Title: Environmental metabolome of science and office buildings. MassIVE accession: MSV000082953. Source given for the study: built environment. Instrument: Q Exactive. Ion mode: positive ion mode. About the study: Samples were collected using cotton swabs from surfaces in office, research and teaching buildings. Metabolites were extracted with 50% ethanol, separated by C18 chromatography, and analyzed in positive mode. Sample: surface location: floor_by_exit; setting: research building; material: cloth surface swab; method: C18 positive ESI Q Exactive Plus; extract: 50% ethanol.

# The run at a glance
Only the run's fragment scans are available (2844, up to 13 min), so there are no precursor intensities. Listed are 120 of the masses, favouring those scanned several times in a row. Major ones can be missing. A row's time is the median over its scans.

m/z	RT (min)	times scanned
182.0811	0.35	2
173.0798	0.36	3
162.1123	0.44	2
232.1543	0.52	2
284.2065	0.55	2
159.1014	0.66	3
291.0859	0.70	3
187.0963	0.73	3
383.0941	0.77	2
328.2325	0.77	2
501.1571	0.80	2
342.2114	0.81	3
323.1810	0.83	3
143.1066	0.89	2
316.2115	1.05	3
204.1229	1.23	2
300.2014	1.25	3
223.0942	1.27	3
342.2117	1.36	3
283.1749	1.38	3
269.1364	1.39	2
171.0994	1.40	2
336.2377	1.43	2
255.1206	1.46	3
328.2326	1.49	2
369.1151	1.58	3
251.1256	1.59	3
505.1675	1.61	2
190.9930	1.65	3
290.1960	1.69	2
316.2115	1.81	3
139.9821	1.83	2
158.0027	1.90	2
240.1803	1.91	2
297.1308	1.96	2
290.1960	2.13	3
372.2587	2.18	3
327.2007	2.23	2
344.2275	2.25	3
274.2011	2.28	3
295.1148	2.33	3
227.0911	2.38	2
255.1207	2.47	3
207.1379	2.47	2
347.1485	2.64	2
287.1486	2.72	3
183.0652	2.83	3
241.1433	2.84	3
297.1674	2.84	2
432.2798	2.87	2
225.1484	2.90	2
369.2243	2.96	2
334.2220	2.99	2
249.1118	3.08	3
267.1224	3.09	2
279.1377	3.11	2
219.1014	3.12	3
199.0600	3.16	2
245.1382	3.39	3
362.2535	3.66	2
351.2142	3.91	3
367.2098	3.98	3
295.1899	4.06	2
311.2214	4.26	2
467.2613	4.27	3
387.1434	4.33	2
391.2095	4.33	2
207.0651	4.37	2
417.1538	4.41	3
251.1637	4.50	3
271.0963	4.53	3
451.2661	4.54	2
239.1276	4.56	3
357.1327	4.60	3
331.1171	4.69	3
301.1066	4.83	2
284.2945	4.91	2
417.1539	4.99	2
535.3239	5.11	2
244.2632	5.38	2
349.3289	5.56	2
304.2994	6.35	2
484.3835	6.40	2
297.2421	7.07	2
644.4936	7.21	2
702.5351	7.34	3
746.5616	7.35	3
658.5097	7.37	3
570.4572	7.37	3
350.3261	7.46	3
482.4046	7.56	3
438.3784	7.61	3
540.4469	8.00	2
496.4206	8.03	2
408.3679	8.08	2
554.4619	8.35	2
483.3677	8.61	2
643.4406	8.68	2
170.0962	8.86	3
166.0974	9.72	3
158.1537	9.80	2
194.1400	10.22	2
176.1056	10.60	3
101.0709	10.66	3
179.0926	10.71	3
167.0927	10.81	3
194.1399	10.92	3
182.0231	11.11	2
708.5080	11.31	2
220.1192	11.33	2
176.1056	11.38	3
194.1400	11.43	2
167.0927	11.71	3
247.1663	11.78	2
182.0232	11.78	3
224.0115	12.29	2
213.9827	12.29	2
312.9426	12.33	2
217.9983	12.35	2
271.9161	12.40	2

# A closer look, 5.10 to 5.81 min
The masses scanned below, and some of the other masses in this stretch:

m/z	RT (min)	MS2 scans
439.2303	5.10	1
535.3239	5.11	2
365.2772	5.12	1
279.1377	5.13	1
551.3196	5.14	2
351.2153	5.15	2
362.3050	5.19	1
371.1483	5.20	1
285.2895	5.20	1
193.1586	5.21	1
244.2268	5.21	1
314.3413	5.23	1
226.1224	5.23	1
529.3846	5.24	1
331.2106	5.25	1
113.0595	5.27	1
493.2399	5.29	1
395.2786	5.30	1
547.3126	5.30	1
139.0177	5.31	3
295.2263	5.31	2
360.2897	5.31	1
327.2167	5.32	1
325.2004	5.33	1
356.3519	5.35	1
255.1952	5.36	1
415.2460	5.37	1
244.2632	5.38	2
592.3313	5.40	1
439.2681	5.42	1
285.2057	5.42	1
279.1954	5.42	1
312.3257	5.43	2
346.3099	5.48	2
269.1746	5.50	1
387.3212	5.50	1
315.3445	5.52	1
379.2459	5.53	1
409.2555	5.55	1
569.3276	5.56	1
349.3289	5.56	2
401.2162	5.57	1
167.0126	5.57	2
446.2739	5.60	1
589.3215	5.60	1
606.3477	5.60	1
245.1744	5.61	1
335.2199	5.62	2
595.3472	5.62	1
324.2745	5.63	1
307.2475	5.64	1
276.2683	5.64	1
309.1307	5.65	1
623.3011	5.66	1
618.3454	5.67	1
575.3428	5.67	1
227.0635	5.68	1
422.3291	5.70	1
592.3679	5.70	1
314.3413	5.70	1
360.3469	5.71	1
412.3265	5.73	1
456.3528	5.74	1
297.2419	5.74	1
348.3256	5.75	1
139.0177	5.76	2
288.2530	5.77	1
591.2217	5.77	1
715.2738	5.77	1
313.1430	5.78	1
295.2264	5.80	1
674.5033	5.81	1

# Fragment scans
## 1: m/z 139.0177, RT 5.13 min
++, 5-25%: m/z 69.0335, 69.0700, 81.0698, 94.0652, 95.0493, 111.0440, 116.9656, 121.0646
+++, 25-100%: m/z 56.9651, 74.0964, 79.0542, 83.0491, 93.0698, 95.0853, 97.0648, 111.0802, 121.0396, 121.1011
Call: No formula scored well. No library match.

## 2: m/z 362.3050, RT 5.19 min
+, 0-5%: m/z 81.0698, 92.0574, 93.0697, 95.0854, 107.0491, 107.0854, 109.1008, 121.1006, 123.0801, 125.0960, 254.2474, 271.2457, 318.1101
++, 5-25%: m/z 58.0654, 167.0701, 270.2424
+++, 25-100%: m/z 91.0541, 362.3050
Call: Tentatively C[N+](C)(CCCCCCCCCCCCCC(=O)O)Cc1ccccc1 or a related isomer (C23H40NO2, [M]+).
Peak formulas, by exact mass: m/z 58.0654 C3H8N+; m/z 91.0541 C7H7+; m/z 95.0854 C7H11+; m/z 107.0491 C7H7O+; m/z 270.2424 C16H32NO2+ loss of C7H8; m/z 362.3050 C23H40NO2+ (precursor)

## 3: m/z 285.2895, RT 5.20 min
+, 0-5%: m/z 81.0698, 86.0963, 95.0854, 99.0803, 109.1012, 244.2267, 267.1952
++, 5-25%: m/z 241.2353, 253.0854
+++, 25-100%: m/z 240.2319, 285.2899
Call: [M+H]+ of C17H36N2O; probably N-[3-(Dimethylamino)propyl]dodecanamide, CCCCCCCCCCCC(=O)NCCCN(C)C or a near isomer.
Peak formulas, by exact mass: m/z 240.2319 C15H30NO+ loss of C2H7N; m/z 285.2899 C17H37N2O+ (precursor)

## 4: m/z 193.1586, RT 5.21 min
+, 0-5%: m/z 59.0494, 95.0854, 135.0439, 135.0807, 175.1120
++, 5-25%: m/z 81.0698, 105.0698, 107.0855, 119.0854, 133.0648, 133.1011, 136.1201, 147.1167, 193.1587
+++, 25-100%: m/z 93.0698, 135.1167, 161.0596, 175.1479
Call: Ion C13H21O+, likely [M+H]+ of C13H20O; structure open.
Structure candidates for C13H20O [M+H]+, most likely first: Ionone, CC(=O)C=CC1C(C)=CCCC1(C)C (0.05); 1-(3-methyl-6-prop-1-en-2-ylcyclohex-2-en-1-yl)propan-2-one, C=C(C)C1CCC(C)=CC1CC(C)=O (0.05); pseudoionone, CC(=O)C=CC=C(C)CCC=C(C)C (0.04); other (0.86)
Peak formulas, by exact mass: m/z 59.0494 C3H7O+; m/z 81.0698 C6H9+; m/z 93.0698 C7H9+; m/z 95.0854 C7H11+ loss of C6H10O; m/z 105.0698 C8H9+ loss of C5H12O; m/z 107.0855 C8H11+ loss of C5H10O; m/z 119.0854 C9H11+ loss of C4H10O; m/z 133.1011 C10H13+ loss of C3H8O; m/z 135.0807 C9H11O+ loss of C4H10; m/z 135.1167 C10H15+ loss of C3H6O; m/z 147.1167 C11H15+ loss of C2H6O; m/z 175.1479 C13H19+ loss of H2O; m/z 193.1587 C13H21O+ (precursor)

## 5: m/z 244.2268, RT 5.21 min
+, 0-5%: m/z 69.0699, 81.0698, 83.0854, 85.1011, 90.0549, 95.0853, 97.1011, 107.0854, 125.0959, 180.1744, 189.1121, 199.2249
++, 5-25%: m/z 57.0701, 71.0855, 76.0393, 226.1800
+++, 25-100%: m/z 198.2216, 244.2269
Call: Ion formula C14H30NO2+; adduct and structure open. This scan alone may not settle the call.
Peak formulas, by exact mass: m/z 57.0701 C4H9+; m/z 69.0699 C5H9+; m/z 71.0855 C5H11+; m/z 76.0393 C2H6NO2+; m/z 81.0698 C6H9+; m/z 83.0854 C6H11+; m/z 85.1011 C6H13+; m/z 90.0549 C3H8NO2+; m/z 95.0853 C7H11+; m/z 97.1011 C7H13+; m/z 107.0854 C8H11+; m/z 125.0959 C8H13O+; m/z 180.1744 C12H22N+; m/z 198.2216 C13H28N+ loss of CH2O2; m/z 244.2269 C14H30NO2+ (precursor)

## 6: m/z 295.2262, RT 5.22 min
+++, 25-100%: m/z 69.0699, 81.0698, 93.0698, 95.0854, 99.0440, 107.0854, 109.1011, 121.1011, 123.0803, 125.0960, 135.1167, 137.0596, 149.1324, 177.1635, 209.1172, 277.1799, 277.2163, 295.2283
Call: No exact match. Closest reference: FA 18:3;O2 ([M+H-H2O]+ 293.2111), shifted by +2.0157 (+H2). Ion formula C18H31O3+. The formula is firmer than the structure.
Peak formulas, by exact mass: m/z 69.0699 C5H9+; m/z 81.0698 C6H9+; m/z 93.0698 C7H9+; m/z 95.0854 C7H11+; m/z 107.0854 C8H11+; m/z 109.1011 C8H13+; m/z 121.1011 C9H13+; m/z 123.0803 C8H11O+; m/z 125.0960 C8H13O+; m/z 135.1167 C10H15+; m/z 149.1324 C11H17+; m/z 277.2163 C18H29O2+ loss of H2O; m/z 295.2283 C18H31O3+ (precursor)

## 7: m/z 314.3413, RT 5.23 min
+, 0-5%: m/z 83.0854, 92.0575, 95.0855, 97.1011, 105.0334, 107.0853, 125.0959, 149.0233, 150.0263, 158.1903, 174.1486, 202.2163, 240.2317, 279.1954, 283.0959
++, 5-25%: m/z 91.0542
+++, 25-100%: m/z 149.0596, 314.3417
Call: Ion formula C20H44NO+; adduct and structure open. This scan alone may not settle the call.

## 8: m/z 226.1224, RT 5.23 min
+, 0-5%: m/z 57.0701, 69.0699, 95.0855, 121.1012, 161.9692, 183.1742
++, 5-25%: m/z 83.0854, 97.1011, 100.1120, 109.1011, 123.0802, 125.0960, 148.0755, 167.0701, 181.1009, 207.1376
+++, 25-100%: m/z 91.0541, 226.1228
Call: Ion formula C15H16NO+; adduct and structure open.
Peak formulas, by exact mass: m/z 57.0701 C4H9+; m/z 69.0699 C5H9+; m/z 83.0854 C6H11+; m/z 91.0541 C7H7+; m/z 95.0855 C7H11+; m/z 121.1012 C9H13+; m/z 123.0802 C8H11O+; m/z 148.0755 C9H10NO+ loss of C6H6; m/z 181.1009 C14H13+ loss of CH3NO; m/z 226.1228 C15H16NO+ (precursor)

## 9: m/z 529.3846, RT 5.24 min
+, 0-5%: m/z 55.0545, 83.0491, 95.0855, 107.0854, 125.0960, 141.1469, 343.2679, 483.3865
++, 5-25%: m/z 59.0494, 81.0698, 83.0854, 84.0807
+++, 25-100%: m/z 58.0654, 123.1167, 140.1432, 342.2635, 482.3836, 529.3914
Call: Tentative formulas, best first: C28H53N2O7+, score 0.71. Under C28H53N2O7+: peaks explained: 342.2635 C19H36NO4+, 140.1432 C9H18N+, 125.0960 C8H13O+, 123.1167 C9H15+, 84.0807 C5H10N+, 83.0854 C6H11+, 83.0491 C5H7O+, 81.0698 C6H9+, 59.0494 C3H7O+, 58.0654 C3H8N+, 55.0545 C4H7+. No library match.

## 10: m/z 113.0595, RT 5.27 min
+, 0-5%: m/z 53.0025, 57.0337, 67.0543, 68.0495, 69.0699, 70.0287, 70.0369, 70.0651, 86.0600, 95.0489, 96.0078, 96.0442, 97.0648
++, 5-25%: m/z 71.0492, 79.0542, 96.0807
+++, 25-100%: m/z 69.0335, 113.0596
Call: Tentatively (Hydroxyethyl)methacrylate, C=C(C)C(=O)OCCO (C6H10O3, [M+H-H2O]+).
Structure candidates for C6H10O3 [M+H-H2O]+, most likely first: (Hydroxyethyl)methacrylate, C=C(C)C(=O)OCCO (0.66); other (0.34)
Peak formulas, by exact mass: m/z 67.0543 C5H7+ loss of CH2O2; m/z 69.0335 C4H5O+ loss of C2H4O; m/z 69.0699 C5H9+ loss of CO2; m/z 71.0492 C4H7O+ loss of C2H2O; m/z 113.0596 C6H9O2+ (precursor)

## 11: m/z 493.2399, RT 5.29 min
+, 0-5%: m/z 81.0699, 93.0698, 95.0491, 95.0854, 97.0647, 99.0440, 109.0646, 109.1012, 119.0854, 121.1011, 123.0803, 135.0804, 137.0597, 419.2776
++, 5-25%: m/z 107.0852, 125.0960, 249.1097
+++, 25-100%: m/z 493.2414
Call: Ion C24H38NaO9+, likely [M+Na]+ of C24H38O9; structure open.
Peak formulas, by exact mass: m/z 81.0699 C6H9+; m/z 93.0698 C7H9+; m/z 95.0491 C6H7O+; m/z 95.0854 C7H11+; m/z 97.0647 C6H9O+; m/z 99.0440 C5H7O2+; m/z 107.0852 C8H11+; m/z 109.0646 C7H9O+; m/z 109.1012 C8H13+; m/z 119.0854 C9H11+; m/z 121.1011 C9H13+; m/z 123.0803 C8H11O+; m/z 125.0960 C8H13O+; m/z 135.0804 C9H11O+; m/z 137.0597 C8H9O2+; m/z 249.1097 C12H18NaO4+; m/z 493.2414 C24H38NaO9+ (precursor)

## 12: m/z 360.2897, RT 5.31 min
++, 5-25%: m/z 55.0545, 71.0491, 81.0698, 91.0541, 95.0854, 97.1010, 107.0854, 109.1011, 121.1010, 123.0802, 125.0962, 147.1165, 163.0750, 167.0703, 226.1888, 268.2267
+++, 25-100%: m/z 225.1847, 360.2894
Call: Ion formula C23H38NO2+; adduct and structure open. This scan alone may not settle the call.
Peak formulas, by exact mass: m/z 55.0545 C4H7+; m/z 71.0491 C4H7O+; m/z 81.0698 C6H9+; m/z 91.0541 C7H7+; m/z 95.0854 C7H11+; m/z 97.1010 C7H13+; m/z 107.0854 C8H11+; m/z 109.1011 C8H13+; m/z 121.1010 C9H13+; m/z 123.0802 C8H11O+; m/z 125.0962 C8H13O+; m/z 147.1165 C11H15+; m/z 163.0750 C10H11O2+; m/z 225.1847 C14H25O2+; m/z 268.2267 C16H30NO2+ loss of C7H8; m/z 360.2894 C23H38NO2+ (precursor)

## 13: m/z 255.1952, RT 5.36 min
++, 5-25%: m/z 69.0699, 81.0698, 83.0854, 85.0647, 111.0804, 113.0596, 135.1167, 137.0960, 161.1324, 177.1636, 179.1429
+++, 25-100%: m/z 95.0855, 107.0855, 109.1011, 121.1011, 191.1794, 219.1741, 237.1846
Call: Ion formula C15H27O3+; adduct and structure open.
Peak formulas, by exact mass: m/z 69.0699 C5H9+; m/z 81.0698 C6H9+; m/z 83.0854 C6H11+; m/z 85.0647 C5H9O+; m/z 95.0855 C7H11+; m/z 107.0855 C8H11+; m/z 109.1011 C8H13+; m/z 111.0804 C7H11O+; m/z 113.0596 C6H9O2+; m/z 121.1011 C9H13+; m/z 135.1167 C10H15+; m/z 137.0960 C9H13O+; m/z 161.1324 C12H17+; m/z 177.1636 C13H21+ loss of C2H6O3; m/z 179.1429 C12H19O+ loss of C3H8O2; m/z 191.1794 C14H23+ loss of CH2O2 + H2O; m/z 219.1741 C15H23O+ loss of 2 H2O; m/z 237.1846 C15H25O2+ loss of H2O

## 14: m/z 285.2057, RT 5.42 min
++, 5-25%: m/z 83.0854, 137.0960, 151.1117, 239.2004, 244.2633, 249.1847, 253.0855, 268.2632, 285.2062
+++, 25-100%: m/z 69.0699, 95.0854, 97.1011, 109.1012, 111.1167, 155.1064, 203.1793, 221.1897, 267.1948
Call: Ion formula C16H29O4+; adduct and structure open.
Peak formulas, by exact mass: m/z 69.0699 C5H9+; m/z 83.0854 C6H11+; m/z 95.0854 C7H11+; m/z 97.1011 C7H13+; m/z 109.1012 C8H13+; m/z 111.1167 C8H15+; m/z 137.0960 C9H13O+; m/z 151.1117 C10H15O+; m/z 155.1064 C9H15O2+; m/z 203.1793 C15H23+; m/z 221.1897 C15H25O+ loss of CH2O2 + H2O; m/z 239.2004 C15H27O2+ loss of CH2O2; m/z 249.1847 C16H25O2+ loss of 2 H2O; m/z 267.1948 C16H27O3+ loss of H2O; m/z 285.2062 C16H29O4+ (precursor)

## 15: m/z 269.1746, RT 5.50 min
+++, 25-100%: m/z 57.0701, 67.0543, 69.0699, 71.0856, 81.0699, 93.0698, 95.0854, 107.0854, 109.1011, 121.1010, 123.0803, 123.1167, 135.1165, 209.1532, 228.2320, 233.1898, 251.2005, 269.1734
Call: Ion formula C15H25O4+; adduct and structure open.
Peak formulas, by exact mass: m/z 57.0701 C4H9+; m/z 67.0543 C5H7+; m/z 69.0699 C5H9+; m/z 71.0856 C5H11+; m/z 81.0699 C6H9+; m/z 93.0698 C7H9+; m/z 95.0854 C7H11+; m/z 107.0854 C8H11+; m/z 109.1011 C8H13+; m/z 121.1010 C9H13+; m/z 123.0803 C8H11O+; m/z 123.1167 C9H15+; m/z 135.1165 C10H15+; m/z 209.1532 C13H21O2+ loss of C2H4O2; m/z 269.1734 C15H25O4+ (precursor)

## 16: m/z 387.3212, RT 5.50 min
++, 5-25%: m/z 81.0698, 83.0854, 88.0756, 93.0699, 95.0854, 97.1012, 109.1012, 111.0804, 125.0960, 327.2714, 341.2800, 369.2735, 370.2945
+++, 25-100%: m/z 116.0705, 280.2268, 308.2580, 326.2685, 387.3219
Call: Tentative composition C21H43N2O4+.
Peak formulas, by exact mass: m/z 81.0698 C6H9+; m/z 83.0854 C6H11+; m/z 88.0756 C4H10NO+; m/z 93.0699 C7H9+; m/z 95.0854 C7H11+; m/z 97.1012 C7H13+; m/z 109.1012 C8H13+; m/z 111.0804 C7H11O+; m/z 116.0705 C5H10NO2+; m/z 125.0960 C8H13O+; m/z 308.2580 C19H34NO2+; m/z 326.2685 C19H36NO3+ loss of C2H7NO; m/z 341.2800 C19H37N2O3+ loss of C2H6O; m/z 370.2945 C21H40NO4+ loss of NH3; m/z 387.3219 C21H43N2O4+ (precursor)

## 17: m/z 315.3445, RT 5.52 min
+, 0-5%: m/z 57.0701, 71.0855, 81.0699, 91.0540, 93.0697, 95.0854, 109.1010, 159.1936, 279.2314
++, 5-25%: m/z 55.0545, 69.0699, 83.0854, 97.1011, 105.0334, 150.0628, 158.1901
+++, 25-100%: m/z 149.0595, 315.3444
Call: Small ions: 97.1011 C7H13+, 83.0854 C6H11+, 69.0699 C5H9+, 55.0545 C4H7+. No formula scored well. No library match.

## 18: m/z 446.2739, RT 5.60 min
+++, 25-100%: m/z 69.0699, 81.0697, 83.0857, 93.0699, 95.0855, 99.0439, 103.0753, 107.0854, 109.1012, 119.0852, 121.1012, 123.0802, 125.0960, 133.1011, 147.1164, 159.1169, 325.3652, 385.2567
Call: Ion formula C22H40NO8+; adduct and structure open.
Peak formulas, by exact mass: m/z 69.0699 C5H9+; m/z 81.0697 C6H9+; m/z 83.0857 C6H11+; m/z 93.0699 C7H9+; m/z 95.0855 C7H11+; m/z 99.0439 C5H7O2+; m/z 103.0753 C5H11O2+; m/z 107.0854 C8H11+; m/z 109.1012 C8H13+; m/z 119.0852 C9H11+; m/z 121.1012 C9H13+; m/z 123.0802 C8H11O+; m/z 125.0960 C8H13O+; m/z 133.1011 C10H13+; m/z 147.1164 C11H15+; m/z 159.1169 C12H15+

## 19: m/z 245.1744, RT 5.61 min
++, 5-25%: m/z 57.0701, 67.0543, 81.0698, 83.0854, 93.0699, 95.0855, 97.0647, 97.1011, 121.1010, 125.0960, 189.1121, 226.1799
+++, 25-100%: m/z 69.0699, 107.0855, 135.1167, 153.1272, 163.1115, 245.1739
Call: Ion C13H25O4+, likely [M+H]+ of C13H24O4; structure open.
Peak formulas, by exact mass: m/z 57.0701 C4H9+; m/z 67.0543 C5H7+; m/z 69.0699 C5H9+; m/z 81.0698 C6H9+; m/z 83.0854 C6H11+; m/z 93.0699 C7H9+; m/z 95.0855 C7H11+; m/z 97.0647 C6H9O+; m/z 97.1011 C7H13+; m/z 107.0855 C8H11+; m/z 121.1010 C9H13+; m/z 125.0960 C8H13O+; m/z 135.1167 C10H15+; m/z 153.1272 C10H17O+ loss of C3H8O3; m/z 163.1115 C11H15O+; m/z 189.1121 C9H17O4+ loss of C4H8; m/z 245.1739 C13H25O4+ (precursor)

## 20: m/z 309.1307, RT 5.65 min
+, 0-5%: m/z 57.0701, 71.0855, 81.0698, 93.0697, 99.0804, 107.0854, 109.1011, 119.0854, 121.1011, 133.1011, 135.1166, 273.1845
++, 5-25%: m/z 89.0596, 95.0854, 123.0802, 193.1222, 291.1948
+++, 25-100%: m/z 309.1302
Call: Tentative composition C14H22NaO6+.
Peak formulas, by exact mass: m/z 57.0701 C4H9+; m/z 71.0855 C5H11+; m/z 81.0698 C6H9+; m/z 89.0596 C4H9O2+; m/z 93.0697 C7H9+; m/z 95.0854 C7H11+; m/z 99.0804 C6H11O+; m/z 107.0854 C8H11+; m/z 109.1011 C8H13+; m/z 119.0854 C9H11+; m/z 121.1011 C9H13+; m/z 123.0802 C8H11O+; m/z 133.1011 C10H13+; m/z 135.1166 C10H15+; m/z 193.1222 C12H17O2+; m/z 309.1302 C14H22NaO6+ (precursor)

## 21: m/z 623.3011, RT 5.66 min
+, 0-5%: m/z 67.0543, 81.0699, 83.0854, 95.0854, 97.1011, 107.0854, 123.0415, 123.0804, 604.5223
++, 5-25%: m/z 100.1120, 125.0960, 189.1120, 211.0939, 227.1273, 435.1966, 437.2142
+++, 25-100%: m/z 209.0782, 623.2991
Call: Small ions: 125.0960 C8H13O+, 123.0804 C8H11O+, 107.0854 C8H11+, 100.1120 C6H14N+, 97.1011 C7H13+, 95.0854 C7H11+, 83.0854 C6H11+, 81.0699 C6H9+, 67.0543 C5H7+. No formula scored well. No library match.

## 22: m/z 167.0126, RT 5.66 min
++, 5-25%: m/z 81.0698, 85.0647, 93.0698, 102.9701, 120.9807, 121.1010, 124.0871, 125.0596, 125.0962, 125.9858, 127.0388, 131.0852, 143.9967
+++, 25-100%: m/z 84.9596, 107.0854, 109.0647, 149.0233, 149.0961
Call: Probably not a sample metabolite as such: calcium adduct ion, CaC5H7N2O2+. This scan alone may not settle the call.

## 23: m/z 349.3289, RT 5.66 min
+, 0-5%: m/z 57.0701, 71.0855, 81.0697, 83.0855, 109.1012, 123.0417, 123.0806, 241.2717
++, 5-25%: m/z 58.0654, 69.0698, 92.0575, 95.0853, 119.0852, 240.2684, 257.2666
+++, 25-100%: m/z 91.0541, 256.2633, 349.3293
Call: Ion C23H42NO+, likely [M]+ of C23H42NO; structure open. The selected precursor is its M+1 isotope peak.

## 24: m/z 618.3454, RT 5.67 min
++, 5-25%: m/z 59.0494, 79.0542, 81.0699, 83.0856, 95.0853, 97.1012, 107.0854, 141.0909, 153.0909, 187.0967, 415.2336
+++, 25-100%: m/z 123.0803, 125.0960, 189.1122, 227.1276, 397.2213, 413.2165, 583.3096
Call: Mass differences fit H2O + NH3 to 583.3096. Small ions: 153.0909 C9H13O2+, 141.0909 C8H13O2+, 125.0960 C8H13O+, 123.0803 C8H11O+, 107.0854 C8H11+, 97.1012 C7H13+, 95.0853 C7H11+, 83.0856 C6H11+, 81.0699 C6H9+, 79.0542 C6H7+, 59.0494 C3H7O+. No formula scored well. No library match.

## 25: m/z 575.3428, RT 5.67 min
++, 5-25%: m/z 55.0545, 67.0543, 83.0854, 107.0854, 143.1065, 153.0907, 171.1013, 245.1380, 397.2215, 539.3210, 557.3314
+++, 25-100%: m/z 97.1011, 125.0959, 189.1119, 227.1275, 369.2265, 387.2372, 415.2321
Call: Tentative composition C29H51O11+.
Peak formulas, by exact mass: m/z 55.0545 C4H7+; m/z 67.0543 C5H7+; m/z 83.0854 C6H11+; m/z 97.1011 C7H13+; m/z 107.0854 C8H11+; m/z 125.0959 C8H13O+; m/z 143.1065 C8H15O2+; m/z 153.0907 C9H13O2+; m/z 171.1013 C9H15O3+; m/z 189.1119 C9H17O4+; m/z 227.1275 C12H19O4+; m/z 245.1380 C12H21O5+; m/z 369.2265 C20H33O6+; m/z 387.2372 C20H35O7+; m/z 397.2215 C21H33O7+; m/z 415.2321 C21H35O8+; m/z 539.3210 C29H47O9+ loss of 2 H2O; m/z 557.3314 C29H49O10+ loss of H2O

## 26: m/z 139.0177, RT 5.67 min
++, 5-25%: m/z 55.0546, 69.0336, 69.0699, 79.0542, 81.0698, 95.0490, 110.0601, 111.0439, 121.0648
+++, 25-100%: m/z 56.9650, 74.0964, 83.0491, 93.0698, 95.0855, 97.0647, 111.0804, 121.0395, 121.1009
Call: Small ions: 55.0546 C4H7+. No formula scored well. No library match.

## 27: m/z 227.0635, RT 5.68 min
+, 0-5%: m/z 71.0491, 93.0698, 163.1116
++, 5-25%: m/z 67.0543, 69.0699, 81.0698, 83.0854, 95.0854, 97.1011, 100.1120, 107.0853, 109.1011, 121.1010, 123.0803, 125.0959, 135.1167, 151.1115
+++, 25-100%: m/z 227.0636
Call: Small ions: 71.0491 C4H7O+. No formula scored well. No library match.

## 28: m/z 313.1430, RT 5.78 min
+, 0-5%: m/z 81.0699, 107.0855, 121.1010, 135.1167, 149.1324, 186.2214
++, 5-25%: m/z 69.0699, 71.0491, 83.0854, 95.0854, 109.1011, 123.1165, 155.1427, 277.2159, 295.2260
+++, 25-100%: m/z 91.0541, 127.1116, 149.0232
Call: [M+H]+ of C19H20O4; probably Benzyl butyl phthalate, CCCCOC(=O)c1ccccc1C(=O)OCc1ccccc1 or a near isomer.
Peak formulas, by exact mass: m/z 69.0699 C5H9+; m/z 71.0491 C4H7O+; m/z 81.0699 C6H9+; m/z 83.0854 C6H11+; m/z 91.0541 C7H7+; m/z 95.0854 C7H11+; m/z 109.1011 C8H13+; m/z 121.1010 C9H13+; m/z 123.1165 C9H15+; m/z 127.1116 C8H15O+; m/z 135.1167 C10H15+; m/z 149.0232 C8H5O3+

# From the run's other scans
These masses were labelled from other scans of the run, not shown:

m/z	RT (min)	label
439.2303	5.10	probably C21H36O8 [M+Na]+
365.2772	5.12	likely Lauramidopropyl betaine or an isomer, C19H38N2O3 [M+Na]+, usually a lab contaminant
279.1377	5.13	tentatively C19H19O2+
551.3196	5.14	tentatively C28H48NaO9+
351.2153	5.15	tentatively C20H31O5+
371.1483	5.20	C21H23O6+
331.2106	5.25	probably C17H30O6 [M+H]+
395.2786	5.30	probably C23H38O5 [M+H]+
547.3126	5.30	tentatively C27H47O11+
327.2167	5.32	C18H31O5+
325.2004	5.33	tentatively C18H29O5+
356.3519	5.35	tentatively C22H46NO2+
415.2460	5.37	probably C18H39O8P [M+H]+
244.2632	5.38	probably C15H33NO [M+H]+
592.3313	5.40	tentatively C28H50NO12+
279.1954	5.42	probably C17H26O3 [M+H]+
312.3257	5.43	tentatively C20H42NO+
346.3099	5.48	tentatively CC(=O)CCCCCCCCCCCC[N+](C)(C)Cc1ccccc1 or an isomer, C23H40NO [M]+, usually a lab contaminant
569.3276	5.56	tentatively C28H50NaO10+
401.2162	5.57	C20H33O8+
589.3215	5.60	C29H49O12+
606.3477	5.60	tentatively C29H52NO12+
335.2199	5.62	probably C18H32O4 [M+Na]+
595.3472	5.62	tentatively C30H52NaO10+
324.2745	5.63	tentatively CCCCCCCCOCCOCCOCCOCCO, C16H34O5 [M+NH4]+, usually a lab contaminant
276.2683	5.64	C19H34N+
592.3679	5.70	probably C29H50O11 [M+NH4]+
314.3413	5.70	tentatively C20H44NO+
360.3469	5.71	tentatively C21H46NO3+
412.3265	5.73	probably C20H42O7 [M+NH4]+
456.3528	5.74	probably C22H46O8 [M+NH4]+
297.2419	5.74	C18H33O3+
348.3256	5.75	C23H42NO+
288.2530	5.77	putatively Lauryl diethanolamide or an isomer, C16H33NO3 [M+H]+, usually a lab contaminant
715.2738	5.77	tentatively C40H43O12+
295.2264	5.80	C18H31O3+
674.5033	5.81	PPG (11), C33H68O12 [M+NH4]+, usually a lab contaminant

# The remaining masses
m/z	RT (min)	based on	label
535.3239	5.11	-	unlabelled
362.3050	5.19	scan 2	tentatively C[N+](C)(CCCCCCCCCCCCCC(=O)O)Cc1ccccc1 or an isomer, C23H40NO2 [M]+
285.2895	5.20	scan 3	likely N-[3-(Dimethylamino)propyl]dodecanamide or an isomer, C17H36N2O [M+H]+, usually a lab contaminant
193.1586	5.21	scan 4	probably C13H20O [M+H]+
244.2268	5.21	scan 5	probably C14H30NO2+
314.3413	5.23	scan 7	probably C20H44NO+
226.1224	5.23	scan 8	C15H16NO+
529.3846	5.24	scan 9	unlabelled
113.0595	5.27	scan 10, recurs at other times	tentatively (Hydroxyethyl)methacrylate, C6H10O3 [M+H-H2O]+, usually a lab contaminant (perhaps background, or a peak's tail)
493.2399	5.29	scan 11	probably C24H38O9 [M+Na]+
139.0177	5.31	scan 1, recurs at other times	unlabelled (perhaps background, or a peak's tail)
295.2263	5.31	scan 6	C18H31O3+
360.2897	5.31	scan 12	probably C23H38NO2+
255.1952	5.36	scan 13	C15H27O3+
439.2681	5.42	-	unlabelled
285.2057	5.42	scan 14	C16H29O4+
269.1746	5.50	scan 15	C15H25O4+
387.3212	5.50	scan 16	tentatively C21H43N2O4+
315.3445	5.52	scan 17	unlabelled
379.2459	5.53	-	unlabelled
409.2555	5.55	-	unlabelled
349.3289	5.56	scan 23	perhaps an isotope peak of C23H42NO+
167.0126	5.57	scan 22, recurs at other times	probably a calcium adduct ion (perhaps background, or a peak's tail)
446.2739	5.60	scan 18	C22H40NO8+
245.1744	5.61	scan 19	probably C13H24O4 [M+H]+
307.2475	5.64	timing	probably [M+H]+ of the molecule that gives 324.2745 (tentatively CCCCCCCCOCCOCCOCCOCCO), usually a lab contaminant
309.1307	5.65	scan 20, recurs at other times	tentatively C14H22NaO6+ (perhaps background, or a peak's tail)
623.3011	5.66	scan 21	unlabelled
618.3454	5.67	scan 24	unlabelled
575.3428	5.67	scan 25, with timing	probably [M+H]+ of the molecule that gives 592.3679 (C29H50O11)
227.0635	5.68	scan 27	unlabelled
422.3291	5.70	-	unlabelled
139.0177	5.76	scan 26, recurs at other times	unlabelled (perhaps background, or a peak's tail)
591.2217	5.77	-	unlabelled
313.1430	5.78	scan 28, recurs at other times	likely Benzyl butyl phthalate or an isomer, C19H20O4 [M+H]+, usually a lab contaminant (perhaps background, or a peak's tail)

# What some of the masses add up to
- At 5.63 min, 2 masses probably come from one molecule, tentatively CCCCCCCCOCCOCCOCCOCCO (C16H34O5), usually a lab contaminant: 324.2745 [M+NH4]+ and 307.2475 [M+H]+.
- At 5.70 min, 2 masses probably come from one molecule, C29H50O11: 592.3679 [M+NH4]+ and 575.3428 [M+H]+.